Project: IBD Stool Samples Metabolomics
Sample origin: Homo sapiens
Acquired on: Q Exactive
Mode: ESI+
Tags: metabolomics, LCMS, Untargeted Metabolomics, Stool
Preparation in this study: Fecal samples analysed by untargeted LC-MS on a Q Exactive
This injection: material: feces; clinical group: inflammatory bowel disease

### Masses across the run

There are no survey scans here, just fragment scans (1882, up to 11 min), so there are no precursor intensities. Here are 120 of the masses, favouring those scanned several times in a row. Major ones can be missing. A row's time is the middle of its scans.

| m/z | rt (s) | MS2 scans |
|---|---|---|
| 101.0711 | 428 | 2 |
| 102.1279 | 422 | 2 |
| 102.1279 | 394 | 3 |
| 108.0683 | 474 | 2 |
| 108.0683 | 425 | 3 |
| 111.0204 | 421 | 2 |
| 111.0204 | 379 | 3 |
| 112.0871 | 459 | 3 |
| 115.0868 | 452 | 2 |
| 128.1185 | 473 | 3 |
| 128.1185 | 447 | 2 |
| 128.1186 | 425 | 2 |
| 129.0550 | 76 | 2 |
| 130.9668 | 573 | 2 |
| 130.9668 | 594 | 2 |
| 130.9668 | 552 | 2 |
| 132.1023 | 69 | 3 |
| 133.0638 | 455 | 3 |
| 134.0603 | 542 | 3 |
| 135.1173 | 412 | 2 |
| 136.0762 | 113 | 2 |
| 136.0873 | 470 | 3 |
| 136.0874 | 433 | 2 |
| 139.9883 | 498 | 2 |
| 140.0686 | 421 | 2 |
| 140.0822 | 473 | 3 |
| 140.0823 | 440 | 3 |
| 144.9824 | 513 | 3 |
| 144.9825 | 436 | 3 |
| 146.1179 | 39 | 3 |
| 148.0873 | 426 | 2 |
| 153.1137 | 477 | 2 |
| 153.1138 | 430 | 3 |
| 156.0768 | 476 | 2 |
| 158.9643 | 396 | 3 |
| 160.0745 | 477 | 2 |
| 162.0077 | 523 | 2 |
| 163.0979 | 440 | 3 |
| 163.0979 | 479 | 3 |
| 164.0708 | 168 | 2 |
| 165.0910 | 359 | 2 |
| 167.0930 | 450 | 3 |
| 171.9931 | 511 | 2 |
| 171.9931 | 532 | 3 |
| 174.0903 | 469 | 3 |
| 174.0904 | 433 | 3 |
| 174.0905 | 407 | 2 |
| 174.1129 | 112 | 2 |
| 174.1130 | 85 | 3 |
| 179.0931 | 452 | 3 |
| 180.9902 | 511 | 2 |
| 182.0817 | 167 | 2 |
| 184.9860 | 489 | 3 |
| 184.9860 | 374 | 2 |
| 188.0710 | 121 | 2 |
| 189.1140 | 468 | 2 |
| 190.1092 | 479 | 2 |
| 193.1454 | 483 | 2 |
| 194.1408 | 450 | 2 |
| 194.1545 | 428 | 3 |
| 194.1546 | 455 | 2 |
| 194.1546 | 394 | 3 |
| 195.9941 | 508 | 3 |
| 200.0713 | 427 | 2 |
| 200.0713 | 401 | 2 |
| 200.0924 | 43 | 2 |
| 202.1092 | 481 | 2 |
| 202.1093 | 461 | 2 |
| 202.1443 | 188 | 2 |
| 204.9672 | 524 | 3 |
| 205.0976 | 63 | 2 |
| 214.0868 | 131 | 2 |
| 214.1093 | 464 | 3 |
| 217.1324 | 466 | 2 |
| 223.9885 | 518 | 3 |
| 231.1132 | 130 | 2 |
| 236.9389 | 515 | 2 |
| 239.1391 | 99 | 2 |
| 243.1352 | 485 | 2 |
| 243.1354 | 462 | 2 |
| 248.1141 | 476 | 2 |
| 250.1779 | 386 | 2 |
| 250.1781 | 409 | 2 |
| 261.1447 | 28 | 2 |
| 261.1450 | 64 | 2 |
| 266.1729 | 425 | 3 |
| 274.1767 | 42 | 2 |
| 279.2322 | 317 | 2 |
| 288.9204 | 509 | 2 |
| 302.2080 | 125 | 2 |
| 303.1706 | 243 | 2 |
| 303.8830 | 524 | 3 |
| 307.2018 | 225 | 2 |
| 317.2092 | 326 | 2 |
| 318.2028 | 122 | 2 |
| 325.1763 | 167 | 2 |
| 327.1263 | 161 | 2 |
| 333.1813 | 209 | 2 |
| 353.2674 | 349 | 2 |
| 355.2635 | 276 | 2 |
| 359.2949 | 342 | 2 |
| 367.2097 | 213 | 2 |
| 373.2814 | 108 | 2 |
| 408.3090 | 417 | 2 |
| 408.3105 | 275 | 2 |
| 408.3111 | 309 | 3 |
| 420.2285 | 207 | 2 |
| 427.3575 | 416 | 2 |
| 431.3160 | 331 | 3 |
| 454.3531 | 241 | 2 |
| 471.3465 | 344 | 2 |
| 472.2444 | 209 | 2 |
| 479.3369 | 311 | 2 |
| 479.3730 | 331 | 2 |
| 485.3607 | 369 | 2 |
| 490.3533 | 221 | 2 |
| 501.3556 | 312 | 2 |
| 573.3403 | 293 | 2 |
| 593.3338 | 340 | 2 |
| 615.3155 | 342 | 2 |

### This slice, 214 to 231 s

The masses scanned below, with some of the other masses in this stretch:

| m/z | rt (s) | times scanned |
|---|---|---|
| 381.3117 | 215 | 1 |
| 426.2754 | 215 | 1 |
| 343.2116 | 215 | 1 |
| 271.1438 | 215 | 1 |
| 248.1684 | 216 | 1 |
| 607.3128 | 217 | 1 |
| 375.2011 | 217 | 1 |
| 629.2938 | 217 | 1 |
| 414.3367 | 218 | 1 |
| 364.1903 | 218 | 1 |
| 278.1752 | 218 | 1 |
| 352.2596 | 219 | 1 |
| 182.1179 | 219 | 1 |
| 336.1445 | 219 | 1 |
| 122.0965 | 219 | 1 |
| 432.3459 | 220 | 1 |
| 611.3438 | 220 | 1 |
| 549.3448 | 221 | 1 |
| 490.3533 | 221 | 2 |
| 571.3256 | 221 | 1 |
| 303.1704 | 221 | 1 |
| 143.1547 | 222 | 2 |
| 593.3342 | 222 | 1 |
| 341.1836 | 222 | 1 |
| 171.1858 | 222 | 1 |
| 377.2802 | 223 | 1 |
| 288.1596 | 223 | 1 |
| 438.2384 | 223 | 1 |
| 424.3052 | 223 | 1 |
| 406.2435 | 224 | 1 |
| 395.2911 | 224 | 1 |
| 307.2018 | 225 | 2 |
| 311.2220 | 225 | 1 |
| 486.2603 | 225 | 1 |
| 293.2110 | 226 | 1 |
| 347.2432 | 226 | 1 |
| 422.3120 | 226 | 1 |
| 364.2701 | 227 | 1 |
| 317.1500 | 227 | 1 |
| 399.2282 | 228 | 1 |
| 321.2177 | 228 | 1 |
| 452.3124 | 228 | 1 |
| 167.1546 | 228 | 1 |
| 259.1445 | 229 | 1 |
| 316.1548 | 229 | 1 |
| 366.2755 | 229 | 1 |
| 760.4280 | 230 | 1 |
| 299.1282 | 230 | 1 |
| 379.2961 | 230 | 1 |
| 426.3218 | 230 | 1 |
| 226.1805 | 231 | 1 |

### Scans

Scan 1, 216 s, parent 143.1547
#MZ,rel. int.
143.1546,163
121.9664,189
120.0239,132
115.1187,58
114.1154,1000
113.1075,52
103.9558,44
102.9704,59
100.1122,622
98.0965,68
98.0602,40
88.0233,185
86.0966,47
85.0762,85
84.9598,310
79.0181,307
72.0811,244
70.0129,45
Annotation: C8H19N2+; most likely C8H18N2 as [M+H]+. No structure assigned.
Annotated peaks: 72.0811 C4H10N+ (loss of C4H9N); 85.0762 C4H9N2+ (loss of C4H10); 86.0966 C5H12N+ (loss of C3H7N); 98.0965 C6H12N+ (loss of C2H7N); 100.1122 C6H14N+ (loss of C2H5N); 113.1075 C6H13N2+ (loss of C2H6); 143.1546 precursor

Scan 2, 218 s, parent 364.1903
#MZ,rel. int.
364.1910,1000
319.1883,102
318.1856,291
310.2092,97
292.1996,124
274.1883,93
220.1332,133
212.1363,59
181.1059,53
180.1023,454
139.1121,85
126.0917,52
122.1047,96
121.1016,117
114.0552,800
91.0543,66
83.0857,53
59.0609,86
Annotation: Losses from the precursor: CH2O2 to 318.1856. Formula candidates: C15H30N3O5S+, score 0.67; C23H26NO3+, score 0.22. The first would be C15H29N3O5S as [M+H]+. Under C15H30N3O5S+: fragments: 318.1856 C14H28N3O3S+, 220.1332 C13H18NO2+, 180.1023 C10H14NO2+, 139.1121 C9H15O+, 126.0917 C7H12NO+, 121.1016 C9H13+, 114.0552 C5H8NO2+, 91.0543 C7H7+, 83.0857 C6H11+, 59.0609 C2H7N2+. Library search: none.

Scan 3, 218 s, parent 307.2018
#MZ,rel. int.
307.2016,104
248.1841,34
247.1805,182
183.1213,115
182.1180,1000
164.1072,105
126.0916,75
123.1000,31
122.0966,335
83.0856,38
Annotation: Ion formula probably C17H27N2O3+.
Annotated peaks: 122.0966 C8H12N+; 126.0916 C7H12NO+; 164.1072 C10H14NO+; 182.1180 C10H16NO2+; 247.1805 C15H23N2O+ (loss of C2H4O2); 307.2016 precursor

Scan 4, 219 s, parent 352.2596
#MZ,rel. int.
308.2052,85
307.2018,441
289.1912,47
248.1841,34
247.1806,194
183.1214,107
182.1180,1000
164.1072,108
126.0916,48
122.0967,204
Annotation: Ion formula probably C19H34N3O3+.
Annotated peaks: 122.0967 C8H12N+; 126.0916 C7H12NO+; 164.1072 C10H14NO+; 182.1180 C10H16NO2+; 247.1806 C15H23N2O+; 289.1912 C17H25N2O2+; 307.2018 C17H27N2O3+ (loss of C2H7N)

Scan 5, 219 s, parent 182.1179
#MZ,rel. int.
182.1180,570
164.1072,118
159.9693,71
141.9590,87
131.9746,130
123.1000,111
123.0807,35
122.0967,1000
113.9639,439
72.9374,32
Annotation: C10H16NO2+; most likely C10H15NO2 as [M+H]+. No structure assigned.
Annotated peaks: 122.0967 C8H12N+ (loss of C2H4O2); 164.1072 C10H14NO+ (loss of H2O); 182.1180 precursor
Structure candidates for C10H15NO2 [M+H]+, most likely first: 3-(2,4,5-trimethyl-1H-pyrrol-3-yl)propanoic acid, Cc1[nH]c(C)c(CCC(=O)O)c1C (13%); 3-(3,4,5-trimethyl-1H-pyrrol-2-yl)propanoic acid, Cc1[nH]c(CCC(=O)O)c(C)c1C (6%); other (81%)

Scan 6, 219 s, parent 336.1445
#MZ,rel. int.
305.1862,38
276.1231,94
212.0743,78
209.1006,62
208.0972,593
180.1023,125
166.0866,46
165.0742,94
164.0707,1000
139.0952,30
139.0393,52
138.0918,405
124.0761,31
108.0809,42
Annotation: The ion is C17H22NO6+.
Annotated peaks: 108.0809 C7H10N+; 138.0918 C8H12NO+; 139.0393 C7H7O3+; 164.0707 C9H10NO2+; 166.0866 C9H12NO2+; 180.1023 C10H14NO2+; 208.0972 C11H14NO3+; 276.1231 C15H18NO4+ (loss of C2H4O2)

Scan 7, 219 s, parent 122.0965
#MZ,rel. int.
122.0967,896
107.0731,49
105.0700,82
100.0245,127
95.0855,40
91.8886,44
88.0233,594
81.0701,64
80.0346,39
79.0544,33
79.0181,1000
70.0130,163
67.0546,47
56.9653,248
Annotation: The ion is C8H12N+. Possibly formed in the source. Much of the strong signal is not assigned to this ion.

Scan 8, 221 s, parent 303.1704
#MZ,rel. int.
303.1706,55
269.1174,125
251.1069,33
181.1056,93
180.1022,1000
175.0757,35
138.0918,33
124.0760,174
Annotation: Ion formula probably C17H23N2O3+.
Annotated peaks: 124.0760 C7H10NO+; 180.1022 C10H14NO2+; 303.1706 precursor

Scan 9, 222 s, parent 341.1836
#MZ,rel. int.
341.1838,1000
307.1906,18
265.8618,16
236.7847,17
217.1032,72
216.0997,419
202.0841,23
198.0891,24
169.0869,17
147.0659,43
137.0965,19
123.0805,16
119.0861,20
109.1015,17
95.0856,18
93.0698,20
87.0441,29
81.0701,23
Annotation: Fragments with one fitting formula: 147.0659 C6H11O4+, 87.0441 C4H7O2+, 81.0701 C6H9+. Formula: undetermined. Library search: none.

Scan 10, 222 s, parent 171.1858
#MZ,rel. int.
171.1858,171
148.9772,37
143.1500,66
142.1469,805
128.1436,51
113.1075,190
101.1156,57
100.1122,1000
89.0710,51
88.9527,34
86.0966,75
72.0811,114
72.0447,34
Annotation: C10H23N2+; most likely C10H22N2 as [M+H]+. No structure assigned.
Annotated peaks: 72.0811 C4H10N+ (loss of C6H13N); 86.0966 C5H12N+ (loss of C5H11N); 100.1122 C6H14N+ (loss of C4H9N); 113.1075 C6H13N2+ (loss of C4H10); 128.1436 C8H18N+ (loss of C2H5N); 171.1858 precursor
Structure candidates for C10H22N2 [M+H]+, most likely first: N,N,N',N'-tetraethylethene-1,2-diamine, CCN(C=CN(CC)CC)CC (17%); other (83%)

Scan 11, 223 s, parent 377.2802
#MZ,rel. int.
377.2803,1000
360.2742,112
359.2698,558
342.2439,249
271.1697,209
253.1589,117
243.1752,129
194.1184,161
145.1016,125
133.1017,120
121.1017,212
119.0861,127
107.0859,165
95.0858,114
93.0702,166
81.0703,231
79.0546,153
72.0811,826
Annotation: The ion is C22H37N2O3+.
Annotated peaks: 72.0811 C4H10N+; 79.0546 C6H7+; 81.0703 C6H9+; 93.0702 C7H9+; 95.0858 C7H11+; 107.0859 C8H11+; 119.0861 C9H11+; 121.1017 C9H13+; 133.1017 C10H13+; 145.1016 C11H13+; 194.1184 C11H16NO2+; 243.1752 C17H23O+; 342.2439 C22H32NO2+ (loss of H2O + NH3); 359.2698 C22H35N2O2+ (loss of H2O); 377.2803 precursor

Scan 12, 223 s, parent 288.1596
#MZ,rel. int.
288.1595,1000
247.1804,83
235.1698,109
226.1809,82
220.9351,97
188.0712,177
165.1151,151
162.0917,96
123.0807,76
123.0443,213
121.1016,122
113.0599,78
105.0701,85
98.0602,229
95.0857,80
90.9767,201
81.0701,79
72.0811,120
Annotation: C17H22NO3+; most likely C17H21NO3 as [M+H]+. No structure assigned.
Annotated peaks: 72.0811 C4H10N+; 81.0701 C6H9+; 95.0857 C7H11+; 98.0602 C5H8NO+; 105.0701 C8H9+; 113.0599 C6H9O2+; 121.1016 C9H13+; 123.0443 C7H7O2+; 123.0807 C8H11O+; 162.0917 C10H12NO+; 165.1151 C10H15NO+•; 188.0712 C11H10NO2+; 288.1595 precursor
Structure candidates for C17H21NO3 [M+H]+, most likely first: O=C(C=CC=CCCc1ccc(O)c(O)c1)N1CCCC1 (in silico) (20%); other (80%)

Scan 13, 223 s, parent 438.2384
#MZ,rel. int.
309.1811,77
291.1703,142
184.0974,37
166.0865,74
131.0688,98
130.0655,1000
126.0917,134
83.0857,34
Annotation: C25H32N3O4+; most likely C25H31N3O4 as [M+H]+. No structure assigned.
Annotated peaks: 126.0917 C7H12NO+; 130.0655 C9H8N+; 166.0865 C9H12NO2+; 291.1703 C16H23N2O3+; 309.1811 C16H25N2O4+

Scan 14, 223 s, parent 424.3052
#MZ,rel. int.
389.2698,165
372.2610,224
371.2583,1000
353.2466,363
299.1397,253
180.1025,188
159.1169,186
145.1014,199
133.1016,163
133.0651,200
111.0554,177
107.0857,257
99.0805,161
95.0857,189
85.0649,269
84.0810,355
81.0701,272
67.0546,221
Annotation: Ion formula probably C24H42NO5+.
Annotated peaks: 67.0546 C5H7+; 81.0701 C6H9+; 85.0649 C5H9O+; 95.0857 C7H11+; 99.0805 C6H11O+; 107.0857 C8H11+; 133.0651 C9H9O+; 133.1016 C10H13+; 145.1014 C11H13+; 159.1169 C12H15+; 180.1025 C10H14NO2+; 371.2583 C24H35O3+ (loss of 2 H2O + NH3); 389.2698 C24H37O4+ (loss of H2O + NH3)

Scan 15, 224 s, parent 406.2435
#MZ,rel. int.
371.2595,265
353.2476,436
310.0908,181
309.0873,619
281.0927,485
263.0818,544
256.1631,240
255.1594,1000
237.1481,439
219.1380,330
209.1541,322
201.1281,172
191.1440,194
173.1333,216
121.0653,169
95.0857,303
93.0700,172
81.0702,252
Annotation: C19H36NO8+; most likely C19H32O8 as [M+NH4]+. No structure assigned.
Annotated peaks: 81.0702 C6H9+; 93.0700 C7H9+; 95.0857 C7H11+; 121.0653 C8H9O+; 173.1333 C13H17+; 191.1440 C13H19O+; 201.1281 C14H17O+; 209.1541 C13H21O2+; 219.1380 C14H19O2+; 255.1594 C14H23O4+

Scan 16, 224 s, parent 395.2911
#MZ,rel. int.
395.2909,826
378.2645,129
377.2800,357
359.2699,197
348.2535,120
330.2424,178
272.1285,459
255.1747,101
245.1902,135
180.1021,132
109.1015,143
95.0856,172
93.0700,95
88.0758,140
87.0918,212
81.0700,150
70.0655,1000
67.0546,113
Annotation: The ion is C22H39N2O4+.
Annotated peaks: 67.0546 C5H7+; 70.0655 C4H8N+; 81.0700 C6H9+; 87.0918 C4H11N2+; 88.0758 C4H10NO+; 93.0700 C7H9+; 95.0856 C7H11+; 109.1015 C8H13+; 180.1021 C10H14NO2+; 245.1902 C17H25O+; 330.2424 C21H32NO2+; 348.2535 C21H34NO3+ (loss of CH5NO); 359.2699 C22H35N2O2+ (loss of 2 H2O); 377.2800 C22H37N2O3+ (loss of H2O); 378.2645 C22H36NO4+ (loss of NH3); 395.2909 precursor

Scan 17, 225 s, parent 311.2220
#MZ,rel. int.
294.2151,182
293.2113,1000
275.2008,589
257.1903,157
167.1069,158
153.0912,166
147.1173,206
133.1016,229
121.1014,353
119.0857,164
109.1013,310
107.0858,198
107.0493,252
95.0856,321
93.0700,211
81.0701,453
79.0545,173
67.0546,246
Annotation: The ion is C18H31O4+. Class: Fatty Acyls.
Annotated peaks: 67.0546 C5H7+; 79.0545 C6H7+; 81.0701 C6H9+; 93.0700 C7H9+; 95.0856 C7H11+; 107.0493 C7H7O+; 107.0858 C8H11+; 109.1013 C8H13+; 119.0857 C9H11+; 121.1014 C9H13+; 133.1016 C10H13+; 147.1173 C11H15+; 153.0912 C9H13O2+; 167.1069 C10H15O2+; 257.1903 C18H25O+ (loss of 3 H2O); 275.2008 C18H27O2+ (loss of 2 H2O); 293.2113 C18H29O3+ (loss of H2O)

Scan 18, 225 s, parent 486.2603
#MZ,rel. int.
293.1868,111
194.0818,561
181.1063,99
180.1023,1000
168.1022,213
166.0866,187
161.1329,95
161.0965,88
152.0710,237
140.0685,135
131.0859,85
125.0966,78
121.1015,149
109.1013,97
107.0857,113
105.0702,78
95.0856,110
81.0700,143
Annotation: Formula candidates: C26H36N3O6+, score 0.51. Under C26H36N3O6+: assigned product ions: 293.1868 C16H25N2O3+, 194.0818 C10H12NO3+, 180.1023 C10H14NO2+, 168.1022 C9H14NO2+, 166.0866 C9H12NO2+, 161.1329 C12H17+, 161.0965 C11H13O+, 152.0710 C8H10NO2+, 131.0859 C10H11+, 125.0966 C8H13O+, 121.1015 C9H13+, 109.1013 C8H13+, 107.0857 C8H11+, 105.0702 C8H9+, 95.0856 C7H11+, 81.0700 C6H9+. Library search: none.

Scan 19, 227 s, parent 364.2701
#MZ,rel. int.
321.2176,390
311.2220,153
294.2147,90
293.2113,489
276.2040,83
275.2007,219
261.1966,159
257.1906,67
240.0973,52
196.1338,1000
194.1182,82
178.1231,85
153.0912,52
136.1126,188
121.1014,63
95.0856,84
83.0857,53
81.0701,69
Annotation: The ion is C18H38NO6+.
Annotated peaks: 81.0701 C6H9+; 83.0857 C6H11+; 95.0856 C7H11+; 121.1014 C9H13+; 153.0912 C9H13O2+; 178.1231 C11H16NO+; 194.1182 C11H16NO2+; 196.1338 C11H18NO2+; 275.2007 C18H27O2+; 293.2113 C18H29O3+; 311.2220 C18H31O4+ (loss of 2 H2O + NH3)

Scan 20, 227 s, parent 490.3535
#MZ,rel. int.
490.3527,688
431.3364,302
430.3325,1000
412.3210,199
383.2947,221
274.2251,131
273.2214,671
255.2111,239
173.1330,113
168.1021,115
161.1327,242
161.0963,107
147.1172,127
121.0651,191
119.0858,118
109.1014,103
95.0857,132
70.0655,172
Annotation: C29H48NO5+; most likely C29H47NO5 as [M+H]+. No structure assigned. Class: Steroids and steroid derivatives.
Annotated peaks: 70.0655 C4H8N+; 95.0857 C7H11+; 109.1014 C8H13+; 119.0858 C9H11+; 121.0651 C8H9O+; 147.1172 C11H15+; 161.0963 C11H13O+; 161.1327 C12H17+; 168.1021 C9H14NO2+; 173.1330 C13H17+; 255.2111 C19H27+; 273.2214 C19H29O+; 383.2947 C26H39O2+; 412.3210 C27H42NO2+ (loss of C2H6O3); 430.3325 C27H44NO3+ (loss of C2H4O2); 490.3527 precursor
Structure candidates for C29H47NO5 [M+H]+, most likely first: CC(=O)OC1CC(CO)CNC12OC1CC3C4CCC5CC(O)CCC5(C)C4CCC3(C)C1C2C (in silico) (10%); other (90%)

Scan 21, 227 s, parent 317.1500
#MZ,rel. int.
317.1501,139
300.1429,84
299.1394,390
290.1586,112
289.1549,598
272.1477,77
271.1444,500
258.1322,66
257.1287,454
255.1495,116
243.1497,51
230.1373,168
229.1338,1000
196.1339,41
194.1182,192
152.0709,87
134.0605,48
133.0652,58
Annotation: C17H21N2O4+; most likely C17H20N2O4 as [M+H]+. No structure assigned.
Annotated peaks: 133.0652 C9H9O+; 134.0605 C8H8NO+; 152.0709 C8H10NO2+; 194.1182 C11H16NO2+; 196.1339 C11H18NO2+; 229.1338 C14H17N2O+ (loss of C3H4O3); 243.1497 C15H19N2O+ (loss of C2H2O3); 255.1495 C16H19N2O+ (loss of CH2O3); 257.1287 C15H17N2O2+ (loss of C2H4O2); 271.1444 C16H19N2O2+ (loss of CH2O2); 289.1549 C16H21N2O3+ (loss of CO); 299.1394 C17H19N2O3+ (loss of H2O); 317.1501 precursor
Structure candidates for C17H20N2O4 [M+H]+, most likely first: CCC1=C(C)C(=O)NC1=Cc1[nH]c(C=O)c(CCC(=O)O)c1C (in silico) (11%); CCC1=C(C)C(=Cc2[nH]c(C=O)c(CCC(=O)O)c2C)NC1=O (in silico) (5%); other (84%)

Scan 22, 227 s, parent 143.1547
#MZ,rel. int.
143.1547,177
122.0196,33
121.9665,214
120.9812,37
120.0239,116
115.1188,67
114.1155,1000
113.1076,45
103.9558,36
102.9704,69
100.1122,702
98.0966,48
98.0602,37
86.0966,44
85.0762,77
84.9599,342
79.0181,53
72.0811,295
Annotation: C8H19N2+; most likely C8H18N2 as [M+H]+. No structure assigned.
Annotated peaks: 72.0811 C4H10N+ (loss of C4H9N); 85.0762 C4H9N2+ (loss of C4H10); 86.0966 C5H12N+ (loss of C3H7N); 98.0966 C6H12N+ (loss of C2H7N); 100.1122 C6H14N+ (loss of C2H5N); 113.1076 C6H13N2+ (loss of C2H6); 143.1547 precursor

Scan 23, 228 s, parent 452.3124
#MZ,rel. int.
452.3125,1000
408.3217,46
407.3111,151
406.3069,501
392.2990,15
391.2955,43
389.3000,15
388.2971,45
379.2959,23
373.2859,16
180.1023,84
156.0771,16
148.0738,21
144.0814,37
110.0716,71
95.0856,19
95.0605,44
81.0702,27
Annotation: C24H42N3O5+; most likely C24H41N3O5 as [M+H]+. No structure assigned.
Annotated peaks: 81.0702 C6H9+; 95.0605 C5H7N2+; 110.0716 C5H8N3+; 144.0814 C10H10N+; 180.1023 C10H14NO2+; 379.2959 C22H39N2O3+ (loss of C2H3NO2); 388.2971 C23H38N3O2+ (loss of CH2O2 + H2O); 391.2955 C23H39N2O3+ (loss of CH3NO2); 406.3069 C23H40N3O3+ (loss of CH2O2); 408.3217 C23H42N3O3+ (loss of CO2); 452.3125 precursor
Structure candidates for C24H41N3O5 [M+H]+, most likely first: O=C(O)CCCCCCCCCCCCCCCCC(=O)NC(Cc1cnc[nH]1)C(=O)O (in silico) (17%); other (83%)

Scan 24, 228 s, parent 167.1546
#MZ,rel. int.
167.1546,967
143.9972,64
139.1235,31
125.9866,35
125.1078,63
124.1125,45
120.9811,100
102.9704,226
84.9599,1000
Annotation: Ion formula probably C10H19N2+. This spectrum alone may not be enough to confirm it. Much of the strong signal is not assigned to this ion.

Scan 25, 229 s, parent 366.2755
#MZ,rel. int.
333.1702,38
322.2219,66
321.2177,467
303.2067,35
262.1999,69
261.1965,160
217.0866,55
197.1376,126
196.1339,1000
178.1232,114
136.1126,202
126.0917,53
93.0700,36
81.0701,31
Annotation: C20H36N3O3+; most likely C20H35N3O3 as [M+H]+. No structure assigned.
Annotated peaks: 126.0917 C7H12NO+; 136.1126 C9H14N+; 178.1232 C11H16NO+; 196.1339 C11H18NO2+; 261.1965 C16H25N2O+; 321.2177 C18H29N2O3+ (loss of C2H7N)

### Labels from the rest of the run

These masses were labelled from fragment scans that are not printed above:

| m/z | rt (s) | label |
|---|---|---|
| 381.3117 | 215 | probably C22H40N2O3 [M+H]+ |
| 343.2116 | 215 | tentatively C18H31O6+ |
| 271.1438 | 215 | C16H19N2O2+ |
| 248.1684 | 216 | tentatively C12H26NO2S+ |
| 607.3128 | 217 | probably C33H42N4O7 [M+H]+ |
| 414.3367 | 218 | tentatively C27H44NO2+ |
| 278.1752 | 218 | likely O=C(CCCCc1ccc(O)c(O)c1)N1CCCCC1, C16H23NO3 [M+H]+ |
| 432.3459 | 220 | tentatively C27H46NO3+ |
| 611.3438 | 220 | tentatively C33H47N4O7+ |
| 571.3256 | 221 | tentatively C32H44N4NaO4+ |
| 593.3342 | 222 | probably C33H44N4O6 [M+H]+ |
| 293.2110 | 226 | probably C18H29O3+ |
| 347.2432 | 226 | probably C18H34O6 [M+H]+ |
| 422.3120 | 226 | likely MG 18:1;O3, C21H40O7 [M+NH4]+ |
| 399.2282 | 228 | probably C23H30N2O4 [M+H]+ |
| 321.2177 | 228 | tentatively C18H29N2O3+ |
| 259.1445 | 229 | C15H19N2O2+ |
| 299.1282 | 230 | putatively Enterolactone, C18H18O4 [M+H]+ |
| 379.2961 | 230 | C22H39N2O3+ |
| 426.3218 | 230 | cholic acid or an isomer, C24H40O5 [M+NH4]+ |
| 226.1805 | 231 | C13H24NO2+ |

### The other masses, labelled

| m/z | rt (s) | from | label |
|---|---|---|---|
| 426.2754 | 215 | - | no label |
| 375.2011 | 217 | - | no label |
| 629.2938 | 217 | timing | probably [M+Na]+ of the molecule that gives 607.3128 (C33H42N4O7) |
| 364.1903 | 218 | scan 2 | no label |
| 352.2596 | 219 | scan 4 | tentatively C19H34N3O3+ |
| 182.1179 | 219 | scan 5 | probably C10H15NO2 [M+H]+ |
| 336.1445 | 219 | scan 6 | C17H22NO6+ |
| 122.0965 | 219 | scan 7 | probably C8H12N+ (the spectrum may be mixed) |
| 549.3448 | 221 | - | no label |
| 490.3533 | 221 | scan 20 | probably C29H47NO5 [M+H]+ |
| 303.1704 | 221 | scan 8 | tentatively C17H23N2O3+ |
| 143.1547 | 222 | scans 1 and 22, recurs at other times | probably C8H18N2 [M+H]+ (perhaps background, or a peak's tail) |
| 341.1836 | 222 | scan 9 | no label |
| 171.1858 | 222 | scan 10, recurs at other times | probably C10H22N2 [M+H]+ (perhaps background, or a peak's tail) |
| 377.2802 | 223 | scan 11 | C22H37N2O3+ |
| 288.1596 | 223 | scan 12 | probably C17H21NO3 [M+H]+ |
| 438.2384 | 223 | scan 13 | probably C25H31N3O4 [M+H]+ |
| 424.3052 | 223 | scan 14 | tentatively C24H42NO5+ |
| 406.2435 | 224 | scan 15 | probably C19H32O8 [M+NH4]+ |
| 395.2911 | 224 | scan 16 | C22H39N2O4+ |
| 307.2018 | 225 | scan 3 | tentatively C17H27N2O3+ |
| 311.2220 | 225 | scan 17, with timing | probably [M+H-2H2O]+ of the molecule that gives 347.2432 (C18H34O6) |
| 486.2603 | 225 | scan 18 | no label |
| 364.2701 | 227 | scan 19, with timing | probably [M+NH4]+ of the molecule that gives 347.2432 (C18H34O6) |
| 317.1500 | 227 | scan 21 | probably C17H20N2O4 [M+H]+ |
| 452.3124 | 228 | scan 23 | probably C24H41N3O5 [M+H]+ |
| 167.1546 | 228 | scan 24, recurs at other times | tentatively C10H19N2+ (the spectrum may be mixed) (perhaps background, or a peak's tail) |
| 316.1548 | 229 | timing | probably [M+NH4]+ of the molecule that gives 299.1282 (putatively Enterolactone) |
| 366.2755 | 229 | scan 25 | probably C20H35N3O3 [M+H]+ |
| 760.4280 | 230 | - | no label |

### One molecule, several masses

- At 217 s, 2 masses probably come from one molecule, C33H42N4O7: 607.3128 [M+H]+ and 629.2938 [M+Na]+.
- At 226 s, 3 masses probably come from one molecule, C18H34O6: 347.2432 [M+H]+, 364.2701 [M+NH4]+ and 311.2220 [M+H-2H2O]+.
- At 230 s, 2 masses probably come from one molecule, putatively Enterolactone (C18H18O4): 299.1282 [M+H]+ and 316.1548 [M+NH4]+.